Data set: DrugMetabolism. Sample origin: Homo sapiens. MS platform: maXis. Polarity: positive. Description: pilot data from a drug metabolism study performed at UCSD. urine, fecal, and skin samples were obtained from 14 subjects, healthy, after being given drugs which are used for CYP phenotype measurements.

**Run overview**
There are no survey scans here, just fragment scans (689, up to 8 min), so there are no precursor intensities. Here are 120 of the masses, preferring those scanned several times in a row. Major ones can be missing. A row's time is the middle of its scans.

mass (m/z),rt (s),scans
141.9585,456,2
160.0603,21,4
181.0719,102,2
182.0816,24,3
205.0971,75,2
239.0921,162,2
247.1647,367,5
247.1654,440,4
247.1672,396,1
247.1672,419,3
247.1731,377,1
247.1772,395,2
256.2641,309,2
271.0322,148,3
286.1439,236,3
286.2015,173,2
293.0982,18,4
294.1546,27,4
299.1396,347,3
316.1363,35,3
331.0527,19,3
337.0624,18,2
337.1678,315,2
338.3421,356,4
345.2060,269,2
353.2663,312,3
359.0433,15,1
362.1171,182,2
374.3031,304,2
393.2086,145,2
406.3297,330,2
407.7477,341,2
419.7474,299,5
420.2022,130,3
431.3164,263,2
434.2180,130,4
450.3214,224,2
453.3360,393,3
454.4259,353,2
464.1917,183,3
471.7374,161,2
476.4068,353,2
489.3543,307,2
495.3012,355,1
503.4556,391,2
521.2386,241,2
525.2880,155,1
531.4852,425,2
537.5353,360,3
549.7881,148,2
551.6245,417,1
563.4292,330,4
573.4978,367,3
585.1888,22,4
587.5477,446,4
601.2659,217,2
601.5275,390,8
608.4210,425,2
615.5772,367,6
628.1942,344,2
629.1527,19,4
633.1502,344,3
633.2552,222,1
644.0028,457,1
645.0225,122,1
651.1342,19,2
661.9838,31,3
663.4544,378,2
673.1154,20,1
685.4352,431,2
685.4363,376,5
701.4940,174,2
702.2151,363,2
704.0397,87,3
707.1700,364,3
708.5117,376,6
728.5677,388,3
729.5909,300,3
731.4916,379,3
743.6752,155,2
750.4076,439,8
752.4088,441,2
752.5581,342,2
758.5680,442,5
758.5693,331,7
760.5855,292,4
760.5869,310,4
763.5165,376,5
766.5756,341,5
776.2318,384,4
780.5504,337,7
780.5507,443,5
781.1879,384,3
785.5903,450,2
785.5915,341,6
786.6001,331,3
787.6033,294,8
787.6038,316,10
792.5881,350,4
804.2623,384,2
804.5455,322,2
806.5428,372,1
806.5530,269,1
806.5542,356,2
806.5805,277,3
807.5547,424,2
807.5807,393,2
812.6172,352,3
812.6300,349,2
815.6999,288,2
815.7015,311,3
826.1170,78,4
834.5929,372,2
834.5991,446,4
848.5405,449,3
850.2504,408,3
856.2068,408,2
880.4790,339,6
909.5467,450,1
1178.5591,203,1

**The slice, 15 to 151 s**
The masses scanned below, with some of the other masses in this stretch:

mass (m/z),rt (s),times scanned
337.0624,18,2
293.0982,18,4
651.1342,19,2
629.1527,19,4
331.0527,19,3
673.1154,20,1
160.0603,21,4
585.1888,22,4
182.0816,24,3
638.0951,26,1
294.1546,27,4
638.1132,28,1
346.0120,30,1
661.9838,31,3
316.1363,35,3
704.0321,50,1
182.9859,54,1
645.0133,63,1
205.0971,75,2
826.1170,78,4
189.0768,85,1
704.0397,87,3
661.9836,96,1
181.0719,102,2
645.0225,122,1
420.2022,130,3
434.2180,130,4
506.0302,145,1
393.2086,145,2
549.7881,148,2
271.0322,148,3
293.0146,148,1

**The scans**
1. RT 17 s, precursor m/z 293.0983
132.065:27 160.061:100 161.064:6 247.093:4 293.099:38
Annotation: C10H16N2O8, seen as [M+H]+; assigned to EDTA, O=C(O)CN(CCN(CC(=O)O)CC(=O)O)CC(=O)O. Likely class: Carboxylic acids and derivatives.
Structure candidates for C10H16N2O8 [M+H]+, most likely first: EDTA, O=C(O)CN(CCN(CC(=O)O)CC(=O)O)CC(=O)O 0.94 | not listed 0.06
Annotated peaks: m/z 132.065 C5H10NO3+ | m/z 160.061 C6H10NO4+ from *CCN(CC(=O)O)CC(=O)O | m/z 247.093 C9H15N2O6+ (loss of CH2O2) | m/z 293.099 C10H17N2O8+ (precursor)

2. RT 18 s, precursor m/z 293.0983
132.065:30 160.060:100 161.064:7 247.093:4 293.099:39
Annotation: C10H16N2O8, seen as [M+H]+; assigned to EDTA, O=C(O)CN(CCN(CC(=O)O)CC(=O)O)CC(=O)O. Likely class: Carboxylic acids and derivatives.
Structure candidates for C10H16N2O8 [M+H]+, most likely first: EDTA, O=C(O)CN(CCN(CC(=O)O)CC(=O)O)CC(=O)O 0.94 | not listed 0.06
Annotated peaks: m/z 132.065 C5H10NO3+ | m/z 160.060 C6H10NO4+ from *CCN(CC(=O)O)CC(=O)O | m/z 247.093 C9H15N2O6+ (loss of CH2O2) | m/z 293.099 C10H17N2O8+ (precursor)

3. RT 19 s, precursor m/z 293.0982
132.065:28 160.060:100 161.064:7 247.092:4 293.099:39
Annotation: EDTA, C10H16N2O8, [M+H]+, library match (level 2). SMILES O=C(O)CN(CCN(CC(=O)O)CC(=O)O)CC(=O)O. Class: Organic acids and derivatives > Carboxylic acids and derivatives.
Annotated peaks: m/z 132.065 C5H10NO3+ | m/z 160.060 C6H10NO4+ from *CCN(CC(=O)O)CC(=O)O | m/z 247.092 C9H15N2O6+ (loss of CH2O2) | m/z 293.099 C10H17N2O8+ (precursor)

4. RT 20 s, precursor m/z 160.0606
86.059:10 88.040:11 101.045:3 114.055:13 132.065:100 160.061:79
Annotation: Ion formula C6H10NO4+; adduct and structure open. Possibly formed in the source.
Annotated peaks: m/z 86.059 C4H8NO+ (loss of C2H2O3) | m/z 88.040 C3H6NO2+ (loss of C3H4O2) | m/z 114.055 C5H8NO2+ (loss of CH2O2) | m/z 132.065 C5H10NO3+ (loss of CO) | m/z 160.061 C6H10NO4+ (precursor)

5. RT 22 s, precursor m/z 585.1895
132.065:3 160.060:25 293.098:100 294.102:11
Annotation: Appears at about the same time as scan 1, and the two masses fit one molecule, C10H16N2O8, as [M+H]+ there and [2M+H]+ here. That would make the ion C20H33N4O16+.
Annotated peaks: m/z 160.060 C6H10NO4+

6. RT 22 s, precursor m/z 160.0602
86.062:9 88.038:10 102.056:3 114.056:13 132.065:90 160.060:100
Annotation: Ion formula C6H10NO4+; adduct and structure open. Possibly formed in the source.
Annotated peaks: m/z 88.038 C3H6NO2+ (loss of C3H4O2) | m/z 114.056 C5H8NO2+ (loss of CH2O2) | m/z 132.065 C5H10NO3+ (loss of CO) | m/z 160.060 C6H10NO4+ (precursor)

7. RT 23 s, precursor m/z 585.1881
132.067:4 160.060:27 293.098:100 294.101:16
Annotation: Appears at about the same time as scan 1, and together they fit one molecule, C10H16N2O8, as [M+H]+ there and [2M+H]+ here. The ion is then C20H33N4O16+.
Annotated peaks: m/z 160.060 C6H10NO4+

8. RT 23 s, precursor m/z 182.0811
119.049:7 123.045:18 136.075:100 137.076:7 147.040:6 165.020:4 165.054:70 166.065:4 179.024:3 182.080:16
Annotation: Putatively Tyrosine (C9H11NO3, [M+H]+): NC(Cc1ccc(O)cc1)C(=O)O. Belongs to Organic acids and derivatives > Carboxylic acids and derivatives.
Annotated peaks: m/z 119.049 C8H7O+ (loss of CH5NO2) | m/z 123.045 C7H7O2+ (loss of C2H5NO) | m/z 136.075 C8H10NO+ (loss of CH2O2) | m/z 165.054 C9H9O3+ (loss of NH3) | m/z 182.080 C9H12NO3+ (precursor)

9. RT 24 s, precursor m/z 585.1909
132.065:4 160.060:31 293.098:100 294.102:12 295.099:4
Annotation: Elutes with scan 1, and the two masses fit one molecule, C10H16N2O8, as [M+H]+ there and [2M+H]+ here. So this ion is probably C20H33N4O16+.
Annotated peaks: m/z 132.065 C5H10NO3+ | m/z 160.060 C6H10NO4+

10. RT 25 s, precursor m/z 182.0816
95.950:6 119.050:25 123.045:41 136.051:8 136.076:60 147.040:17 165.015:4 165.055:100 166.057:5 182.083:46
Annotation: Putatively Tyrosine (C9H11NO3, [M+H]+): NC(Cc1ccc(O)cc1)C(=O)O. Compound class: Carboxylic acids and derivatives.
Annotated peaks: m/z 119.050 C8H7O+ (loss of CH5NO2) | m/z 123.045 C7H7O2+ (loss of C2H5NO) | m/z 136.076 C8H10NO+ (loss of CH2O2) | m/z 165.055 C9H9O3+ (loss of NH3)

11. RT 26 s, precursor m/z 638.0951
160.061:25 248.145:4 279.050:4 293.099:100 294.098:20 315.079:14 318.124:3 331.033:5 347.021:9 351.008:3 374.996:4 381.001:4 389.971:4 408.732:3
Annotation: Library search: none. Formula candidates: C26H24NO18+, score 0.10.

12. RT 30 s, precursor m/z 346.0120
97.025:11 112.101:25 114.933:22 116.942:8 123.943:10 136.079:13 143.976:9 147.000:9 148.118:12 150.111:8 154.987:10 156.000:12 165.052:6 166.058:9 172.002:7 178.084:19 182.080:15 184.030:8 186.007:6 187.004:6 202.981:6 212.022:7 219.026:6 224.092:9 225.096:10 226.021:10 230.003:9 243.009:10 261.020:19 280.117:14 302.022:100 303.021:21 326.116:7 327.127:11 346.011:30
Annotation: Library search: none. No confident formula. Precursor loses CO2 to 302.022.

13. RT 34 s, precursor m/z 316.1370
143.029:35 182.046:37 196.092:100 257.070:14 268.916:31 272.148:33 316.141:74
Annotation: Likely formula C12H23NO7 ([M+Na]+, ion C12H23NNaO7+).
Structure candidates for C12H23NO7 [M+Na]+, most likely first: CC(C)CC(NC(C=O)C(O)C(O)C(O)CO)C(=O)O 0.19 | CCC(C)C(NC(C=O)C(O)C(O)C(O)CO)C(=O)O (in silico) 0.10 | not listed 0.71
Annotated peaks: m/z 143.029 C4H8NaO4+ | m/z 196.092 C8H15NNaO3+ | m/z 272.148 C11H23NNaO5+ (loss of CO2)

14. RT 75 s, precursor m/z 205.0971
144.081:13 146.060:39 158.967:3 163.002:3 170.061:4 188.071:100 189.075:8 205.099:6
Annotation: Ion formula C11H13N2O2+; adduct and structure open. Likely class: Indoles and derivatives.
Annotated peaks: m/z 144.081 C10H10N+ (loss of CH3NO2) | m/z 146.060 C9H8NO+ (loss of C2H5NO) | m/z 188.071 C11H10NO2+ (loss of NH3)

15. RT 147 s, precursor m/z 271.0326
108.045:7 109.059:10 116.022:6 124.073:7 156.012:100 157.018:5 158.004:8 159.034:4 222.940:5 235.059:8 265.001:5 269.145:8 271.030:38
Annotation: Level 3: C9H10N4O2S2 | [M+H]+ | sulfamethizole or isomer | c1(NS(=O)(=O)c2ccc(N)cc2)nnc(C)s1. (Benzenoids > Benzene and substituted derivatives).
Annotated peaks: m/z 108.045 C6H6NO+ | m/z 156.012 C6H6NO2S+ | m/z 271.030 C9H11N4O2S2+ (precursor)

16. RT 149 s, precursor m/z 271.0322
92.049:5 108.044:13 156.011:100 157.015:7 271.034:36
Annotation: sulfamethizole, C9H10N4O2S2, [M+H]+, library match (level 2). SMILES Cc1nnc(NS(=O)(=O)c2ccc(N)cc2)s1. Belongs to Benzenoids / Benzene and substituted derivatives.
Annotated peaks: m/z 92.049 C6H6N+ from *c1ccc(N)cc1 | m/z 108.044 C6H6NO+ | m/z 156.011 C6H6NO2S+ from *S(=O)(=O)c1ccc(N)cc1 | m/z 271.034 C9H11N4O2S2+ (precursor)

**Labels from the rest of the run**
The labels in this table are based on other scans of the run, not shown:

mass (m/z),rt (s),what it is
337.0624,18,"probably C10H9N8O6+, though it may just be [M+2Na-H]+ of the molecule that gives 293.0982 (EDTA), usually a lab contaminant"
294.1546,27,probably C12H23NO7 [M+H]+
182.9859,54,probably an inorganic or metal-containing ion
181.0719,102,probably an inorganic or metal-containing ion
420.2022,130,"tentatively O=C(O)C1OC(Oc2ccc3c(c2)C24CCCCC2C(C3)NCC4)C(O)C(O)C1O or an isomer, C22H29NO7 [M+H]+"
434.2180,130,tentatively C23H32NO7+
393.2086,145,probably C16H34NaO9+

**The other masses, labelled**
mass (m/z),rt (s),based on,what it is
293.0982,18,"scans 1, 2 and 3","EDTA, C10H16N2O8 [M+H]+, usually a lab contaminant"
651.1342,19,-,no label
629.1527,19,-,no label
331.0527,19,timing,"probably [M+K]+ of the molecule that gives 293.0982 (EDTA), usually a lab contaminant"
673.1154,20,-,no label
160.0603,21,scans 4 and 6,C6H10NO4+
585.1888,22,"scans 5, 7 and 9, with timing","probably [2M+H]+ of the molecule that gives 293.0982 (EDTA), usually a lab contaminant"
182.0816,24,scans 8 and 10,"putatively Tyrosine, C9H11NO3 [M+H]+"
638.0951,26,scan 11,no label
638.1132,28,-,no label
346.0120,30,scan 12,no label
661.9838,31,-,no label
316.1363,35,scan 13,probably C12H23NO7 [M+Na]+
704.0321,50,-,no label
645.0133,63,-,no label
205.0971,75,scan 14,C11H13N2O2+
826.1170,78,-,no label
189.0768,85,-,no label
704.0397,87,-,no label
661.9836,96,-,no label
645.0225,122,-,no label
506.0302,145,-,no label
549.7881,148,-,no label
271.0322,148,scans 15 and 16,"putatively sulfamethizole, C9H10N4O2S2 [M+H]+, often an added standard"
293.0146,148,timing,"probably [M+Na]+ of the molecule that gives 271.0322 (putatively sulfamethizole), often an added standard"

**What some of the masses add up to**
- At 18 s, 3 masses probably come from one molecule, EDTA (C10H16N2O8), usually a lab contaminant: 293.0982 [M+H]+, 331.0527 [M+K]+ and 585.1888 [2M+H]+.
- At 148 s, 2 masses probably come from one molecule, putatively sulfamethizole (C9H10N4O2S2), often an added standard: 271.0322 [M+H]+ and 293.0146 [M+Na]+.